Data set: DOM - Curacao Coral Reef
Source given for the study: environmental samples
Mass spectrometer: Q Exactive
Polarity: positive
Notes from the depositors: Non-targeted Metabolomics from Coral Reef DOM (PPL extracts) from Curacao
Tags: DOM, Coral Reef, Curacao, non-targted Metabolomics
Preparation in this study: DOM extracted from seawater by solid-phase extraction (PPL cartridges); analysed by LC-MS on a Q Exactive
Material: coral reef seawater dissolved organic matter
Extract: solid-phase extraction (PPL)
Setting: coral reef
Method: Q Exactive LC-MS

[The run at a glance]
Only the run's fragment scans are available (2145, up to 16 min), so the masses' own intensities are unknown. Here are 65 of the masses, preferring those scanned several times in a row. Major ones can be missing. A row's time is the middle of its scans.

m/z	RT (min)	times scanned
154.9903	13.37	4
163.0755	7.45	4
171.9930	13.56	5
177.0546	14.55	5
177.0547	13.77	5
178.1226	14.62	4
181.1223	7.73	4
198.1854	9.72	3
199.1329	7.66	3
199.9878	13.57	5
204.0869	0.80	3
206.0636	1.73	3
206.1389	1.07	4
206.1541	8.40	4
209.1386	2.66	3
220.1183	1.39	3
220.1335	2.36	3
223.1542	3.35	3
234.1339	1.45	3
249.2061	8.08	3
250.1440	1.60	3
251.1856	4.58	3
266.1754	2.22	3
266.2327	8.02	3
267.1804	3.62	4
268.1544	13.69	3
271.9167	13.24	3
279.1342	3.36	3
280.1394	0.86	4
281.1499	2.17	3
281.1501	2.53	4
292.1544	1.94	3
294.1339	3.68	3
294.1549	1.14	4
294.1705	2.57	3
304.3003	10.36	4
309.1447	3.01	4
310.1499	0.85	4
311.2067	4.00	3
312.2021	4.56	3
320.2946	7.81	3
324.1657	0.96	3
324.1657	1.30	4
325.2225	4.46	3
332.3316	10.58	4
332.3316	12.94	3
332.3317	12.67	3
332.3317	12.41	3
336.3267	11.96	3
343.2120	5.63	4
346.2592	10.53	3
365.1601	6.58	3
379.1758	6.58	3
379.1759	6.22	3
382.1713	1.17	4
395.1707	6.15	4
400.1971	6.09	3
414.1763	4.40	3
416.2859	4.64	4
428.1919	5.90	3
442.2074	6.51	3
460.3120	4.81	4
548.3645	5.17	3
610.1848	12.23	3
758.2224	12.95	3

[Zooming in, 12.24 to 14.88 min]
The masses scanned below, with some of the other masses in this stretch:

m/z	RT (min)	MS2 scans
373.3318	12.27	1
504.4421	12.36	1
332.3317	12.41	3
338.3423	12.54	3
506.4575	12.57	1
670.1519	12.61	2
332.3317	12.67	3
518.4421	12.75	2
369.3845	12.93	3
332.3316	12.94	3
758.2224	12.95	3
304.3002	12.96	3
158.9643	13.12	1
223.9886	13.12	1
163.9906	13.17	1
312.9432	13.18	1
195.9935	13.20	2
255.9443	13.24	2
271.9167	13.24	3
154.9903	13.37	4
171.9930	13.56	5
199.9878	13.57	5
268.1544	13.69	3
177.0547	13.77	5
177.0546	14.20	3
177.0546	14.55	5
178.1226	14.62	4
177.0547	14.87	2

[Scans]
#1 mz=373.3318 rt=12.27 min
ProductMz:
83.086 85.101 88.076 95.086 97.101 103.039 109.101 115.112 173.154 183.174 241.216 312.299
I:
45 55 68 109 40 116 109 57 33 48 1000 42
C22H45O4+; most likely C22H44O4 as [M+H]+. No structure assigned. (p = 0.88). Likely class: Fatty Acyls.
Peak formulas, by exact mass:
  m/z 83.086 C6H11+
  m/z 85.101 C6H13+
  m/z 95.086 C7H11+
  m/z 97.101 C7H13+
  m/z 103.039 C4H7O3+
  m/z 109.101 C8H13+
  m/z 115.112 C7H15O+
  m/z 183.174 C12H23O+
  m/z 241.216 C15H29O2+

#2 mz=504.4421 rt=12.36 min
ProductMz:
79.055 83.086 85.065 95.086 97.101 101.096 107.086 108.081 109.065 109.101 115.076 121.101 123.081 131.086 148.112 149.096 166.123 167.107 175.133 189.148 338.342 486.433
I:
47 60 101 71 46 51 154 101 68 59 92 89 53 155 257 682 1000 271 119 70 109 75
Ion formula C32H58NO3+; adduct and structure open. (p = 0.98).
Peak formulas, by exact mass:
  m/z 79.055 C6H7+
  m/z 83.086 C6H11+
  m/z 85.065 C5H9O+
  m/z 95.086 C7H11+
  m/z 97.101 C7H13+
  m/z 101.096 C6H13O+
  m/z 107.086 C8H11+
  m/z 108.081 C7H10N+
  m/z 109.065 C7H9O+
  m/z 109.101 C8H13+
  m/z 115.076 C6H11O2+
  m/z 121.101 C9H13+
  m/z 123.081 C8H11O+
  m/z 131.086 C10H11+
  m/z 148.112 C10H14N+
  m/z 149.096 C10H13O+
  m/z 166.123 C10H16NO+
  m/z 167.107 C10H15O2+
  m/z 175.133 C9H19O3+
  m/z 189.148 C10H21O3+
  m/z 338.342 C22H44NO+

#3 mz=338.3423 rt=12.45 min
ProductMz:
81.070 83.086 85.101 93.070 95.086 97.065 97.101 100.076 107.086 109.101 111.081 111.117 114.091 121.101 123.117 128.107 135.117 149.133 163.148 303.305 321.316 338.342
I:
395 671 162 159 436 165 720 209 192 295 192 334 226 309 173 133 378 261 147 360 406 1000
Ion formula C22H44NO+; adduct and structure open. (p = 1.00). Likely class: Fatty Acyls. Possibly formed in the source.
Peak formulas, by exact mass:
  m/z 81.070 C6H9+
  m/z 83.086 C6H11+
  m/z 85.101 C6H13+
  m/z 93.070 C7H9+
  m/z 95.086 C7H11+
  m/z 97.065 C6H9O+
  m/z 97.101 C7H13+
  m/z 100.076 C5H10NO+
  m/z 107.086 C8H11+
  m/z 109.101 C8H13+
  m/z 111.081 C7H11O+
  m/z 111.117 C8H15+
  m/z 114.091 C6H12NO+
  m/z 121.101 C9H13+
  m/z 123.117 C9H15+
  m/z 128.107 C7H14NO+
  m/z 135.117 C10H15+
  m/z 149.133 C11H17+
  m/z 163.148 C12H19+
  m/z 303.305 C22H39+
  m/z 321.316 C22H41O+
  m/z 338.342 precursor

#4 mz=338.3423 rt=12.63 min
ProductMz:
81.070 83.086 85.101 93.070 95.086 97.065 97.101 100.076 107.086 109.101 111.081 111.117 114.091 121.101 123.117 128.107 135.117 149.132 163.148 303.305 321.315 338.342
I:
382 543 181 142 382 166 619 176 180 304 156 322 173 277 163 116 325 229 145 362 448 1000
Ion formula C22H44NO+; adduct and structure open. (p = 1.00). Likely class: Fatty Acyls.
Peak formulas, by exact mass:
  m/z 81.070 C6H9+
  m/z 83.086 C6H11+
  m/z 85.101 C6H13+
  m/z 93.070 C7H9+
  m/z 95.086 C7H11+
  m/z 97.065 C6H9O+
  m/z 97.101 C7H13+
  m/z 100.076 C5H10NO+
  m/z 107.086 C8H11+
  m/z 109.101 C8H13+
  m/z 111.081 C7H11O+
  m/z 111.117 C8H15+
  m/z 114.091 C6H12NO+
  m/z 121.101 C9H13+
  m/z 123.117 C9H15+
  m/z 128.107 C7H14NO+
  m/z 135.117 C10H15+
  m/z 149.132 C11H17+
  m/z 163.148 C12H19+
  m/z 303.305 C22H39+
  m/z 321.315 C22H41O+
  m/z 338.342 precursor

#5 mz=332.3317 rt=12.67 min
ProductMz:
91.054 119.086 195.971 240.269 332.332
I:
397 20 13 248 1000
Ion formula C23H42N+; adduct and structure open. (p = 1.00). Likely class: Benzene and substituted derivatives.
Peak formulas, by exact mass:
  m/z 91.054 C7H7+
  m/z 119.086 C9H11+
  m/z 240.269 C16H34N+
  m/z 332.332 precursor

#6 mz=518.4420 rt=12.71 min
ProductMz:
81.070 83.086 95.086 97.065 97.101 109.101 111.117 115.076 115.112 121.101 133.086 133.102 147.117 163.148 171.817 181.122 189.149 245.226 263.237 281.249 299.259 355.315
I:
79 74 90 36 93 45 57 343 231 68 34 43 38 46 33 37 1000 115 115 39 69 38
C29H60NO6+; most likely C29H56O6 as [M+NH4]+. No structure assigned. (p = 0.97). Likely class: Fatty Acyls.
Peak formulas, by exact mass:
  m/z 81.070 C6H9+
  m/z 83.086 C6H11+
  m/z 95.086 C7H11+
  m/z 97.101 C7H13+
  m/z 109.101 C8H13+
  m/z 111.117 C8H15+
  m/z 115.076 C6H11O2+
  m/z 115.112 C7H15O+
  m/z 121.101 C9H13+
  m/z 133.102 C10H13+
  m/z 163.148 C12H19+
  m/z 189.149 C10H21O3+
  m/z 245.226 C18H29+
  m/z 263.237 C18H31O+
  m/z 299.259 C18H35O3+

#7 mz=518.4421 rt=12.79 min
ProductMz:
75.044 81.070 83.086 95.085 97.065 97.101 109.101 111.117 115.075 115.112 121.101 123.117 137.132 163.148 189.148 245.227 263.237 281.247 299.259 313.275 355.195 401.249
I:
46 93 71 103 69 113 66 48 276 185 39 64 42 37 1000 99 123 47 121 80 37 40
C29H60NO6+; most likely C29H56O6 as [M+NH4]+. No structure assigned. (p = 0.98). Likely class: Fatty Acyls.
Peak formulas, by exact mass:
  m/z 75.044 C3H7O2+
  m/z 81.070 C6H9+
  m/z 83.086 C6H11+
  m/z 95.085 C7H11+
  m/z 97.065 C6H9O+
  m/z 97.101 C7H13+
  m/z 109.101 C8H13+
  m/z 111.117 C8H15+
  m/z 115.075 C6H11O2+
  m/z 115.112 C7H15O+
  m/z 123.117 C9H15+
  m/z 137.132 C10H17+
  m/z 189.148 C10H21O3+
  m/z 245.227 C18H29+
  m/z 263.237 C18H31O+
  m/z 281.247 C18H33O2+
  m/z 299.259 C18H35O3+

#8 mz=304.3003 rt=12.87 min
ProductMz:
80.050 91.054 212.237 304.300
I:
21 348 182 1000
Ion formula C21H38N+; adduct and structure open. (p = 1.00). Likely class: Benzene and substituted derivatives.
Peak formulas, by exact mass:
  m/z 80.050 C5H6N+
  m/z 91.054 C7H7+
  m/z 212.237 C14H30N+
  m/z 304.300 precursor

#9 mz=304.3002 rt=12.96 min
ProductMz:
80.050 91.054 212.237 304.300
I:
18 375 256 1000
Ion formula C21H38N+; adduct and structure open. (p = 1.00). Likely class: Benzene and substituted derivatives.
Peak formulas, by exact mass:
  m/z 80.050 C5H6N+
  m/z 91.054 C7H7+
  m/z 212.237 C14H30N+
  m/z 304.300 precursor

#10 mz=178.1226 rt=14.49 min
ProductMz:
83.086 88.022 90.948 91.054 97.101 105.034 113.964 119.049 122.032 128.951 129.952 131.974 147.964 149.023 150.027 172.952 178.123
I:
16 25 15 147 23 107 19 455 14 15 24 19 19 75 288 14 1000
Ion formula C11H16NO+; adduct and structure open. (p = 1.00).
Chance of each structure for C11H16NO [M]+:
  trimethyl(phenacyl)azanium, C[N+](C)(C)CC(=O)c1ccccc1, p=0.51
  not listed, p=0.49
Peak formulas, by exact mass:
  m/z 91.054 C7H7+
  m/z 97.101 C7H13+
  m/z 105.034 C7H5O+
  m/z 119.049 C8H7O+
  m/z 178.123 precursor

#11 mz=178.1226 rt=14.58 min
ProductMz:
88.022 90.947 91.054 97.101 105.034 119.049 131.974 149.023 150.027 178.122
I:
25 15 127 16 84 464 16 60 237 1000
Ion formula C11H16NO+; adduct and structure open. (p = 1.00).
Chance of each structure for C11H16NO [M]+:
  trimethyl(phenacyl)azanium, C[N+](C)(C)CC(=O)c1ccccc1, p=0.51
  not listed, p=0.49
Peak formulas, by exact mass:
  m/z 91.054 C7H7+
  m/z 105.034 C7H5O+
  m/z 119.049 C8H7O+
  m/z 178.122 precursor

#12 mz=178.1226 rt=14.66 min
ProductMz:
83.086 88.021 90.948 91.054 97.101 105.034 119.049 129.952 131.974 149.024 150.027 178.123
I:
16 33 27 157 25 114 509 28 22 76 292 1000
Ion formula C11H16NO+; adduct and structure open. (p = 1.00).
Chance of each structure for C11H16NO [M]+:
  trimethyl(phenacyl)azanium, C[N+](C)(C)CC(=O)c1ccccc1, p=0.51
  not listed, p=0.49
Peak formulas, by exact mass:
  m/z 91.054 C7H7+
  m/z 97.101 C7H13+
  m/z 105.034 C7H5O+
  m/z 119.049 C8H7O+
  m/z 178.123 precursor

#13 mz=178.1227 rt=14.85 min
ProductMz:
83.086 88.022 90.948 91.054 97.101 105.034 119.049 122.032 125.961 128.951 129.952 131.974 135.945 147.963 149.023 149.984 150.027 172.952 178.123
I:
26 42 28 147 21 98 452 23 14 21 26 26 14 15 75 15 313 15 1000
Ion formula C11H16NO+; adduct and structure open. (p = 1.00).
Chance of each structure for C11H16NO [M]+:
  trimethyl(phenacyl)azanium, C[N+](C)(C)CC(=O)c1ccccc1, p=0.51
  not listed, p=0.49
Peak formulas, by exact mass:
  m/z 83.086 C6H11+
  m/z 91.054 C7H7+
  m/z 97.101 C7H13+
  m/z 105.034 C7H5O+
  m/z 119.049 C8H7O+
  m/z 178.123 precursor

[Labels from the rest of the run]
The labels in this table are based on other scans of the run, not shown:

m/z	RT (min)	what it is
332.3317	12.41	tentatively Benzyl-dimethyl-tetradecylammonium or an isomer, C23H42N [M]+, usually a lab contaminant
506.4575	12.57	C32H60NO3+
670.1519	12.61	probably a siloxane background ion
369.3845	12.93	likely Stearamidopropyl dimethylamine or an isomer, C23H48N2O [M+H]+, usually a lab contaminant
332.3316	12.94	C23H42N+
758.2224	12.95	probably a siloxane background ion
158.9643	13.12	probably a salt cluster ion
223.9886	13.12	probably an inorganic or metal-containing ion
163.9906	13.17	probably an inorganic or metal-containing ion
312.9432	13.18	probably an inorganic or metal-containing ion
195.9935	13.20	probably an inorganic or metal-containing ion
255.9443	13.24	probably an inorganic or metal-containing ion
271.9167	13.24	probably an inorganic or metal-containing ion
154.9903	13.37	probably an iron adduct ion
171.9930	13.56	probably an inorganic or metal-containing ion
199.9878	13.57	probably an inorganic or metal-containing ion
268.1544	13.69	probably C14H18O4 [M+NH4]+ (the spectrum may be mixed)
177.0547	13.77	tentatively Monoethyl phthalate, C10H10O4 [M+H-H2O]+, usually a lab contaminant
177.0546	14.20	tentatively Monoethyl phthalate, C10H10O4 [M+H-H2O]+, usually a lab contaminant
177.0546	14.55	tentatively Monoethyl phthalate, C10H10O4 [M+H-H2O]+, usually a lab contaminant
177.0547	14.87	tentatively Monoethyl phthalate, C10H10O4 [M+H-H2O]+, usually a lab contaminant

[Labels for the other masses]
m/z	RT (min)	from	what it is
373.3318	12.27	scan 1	probably C22H44O4 [M+H]+
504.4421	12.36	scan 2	C32H58NO3+
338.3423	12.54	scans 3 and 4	C22H44NO+
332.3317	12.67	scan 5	C23H42N+
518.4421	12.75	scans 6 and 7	probably C29H56O6 [M+NH4]+
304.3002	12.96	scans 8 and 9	C21H38N+
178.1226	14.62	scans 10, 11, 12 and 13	C11H16NO+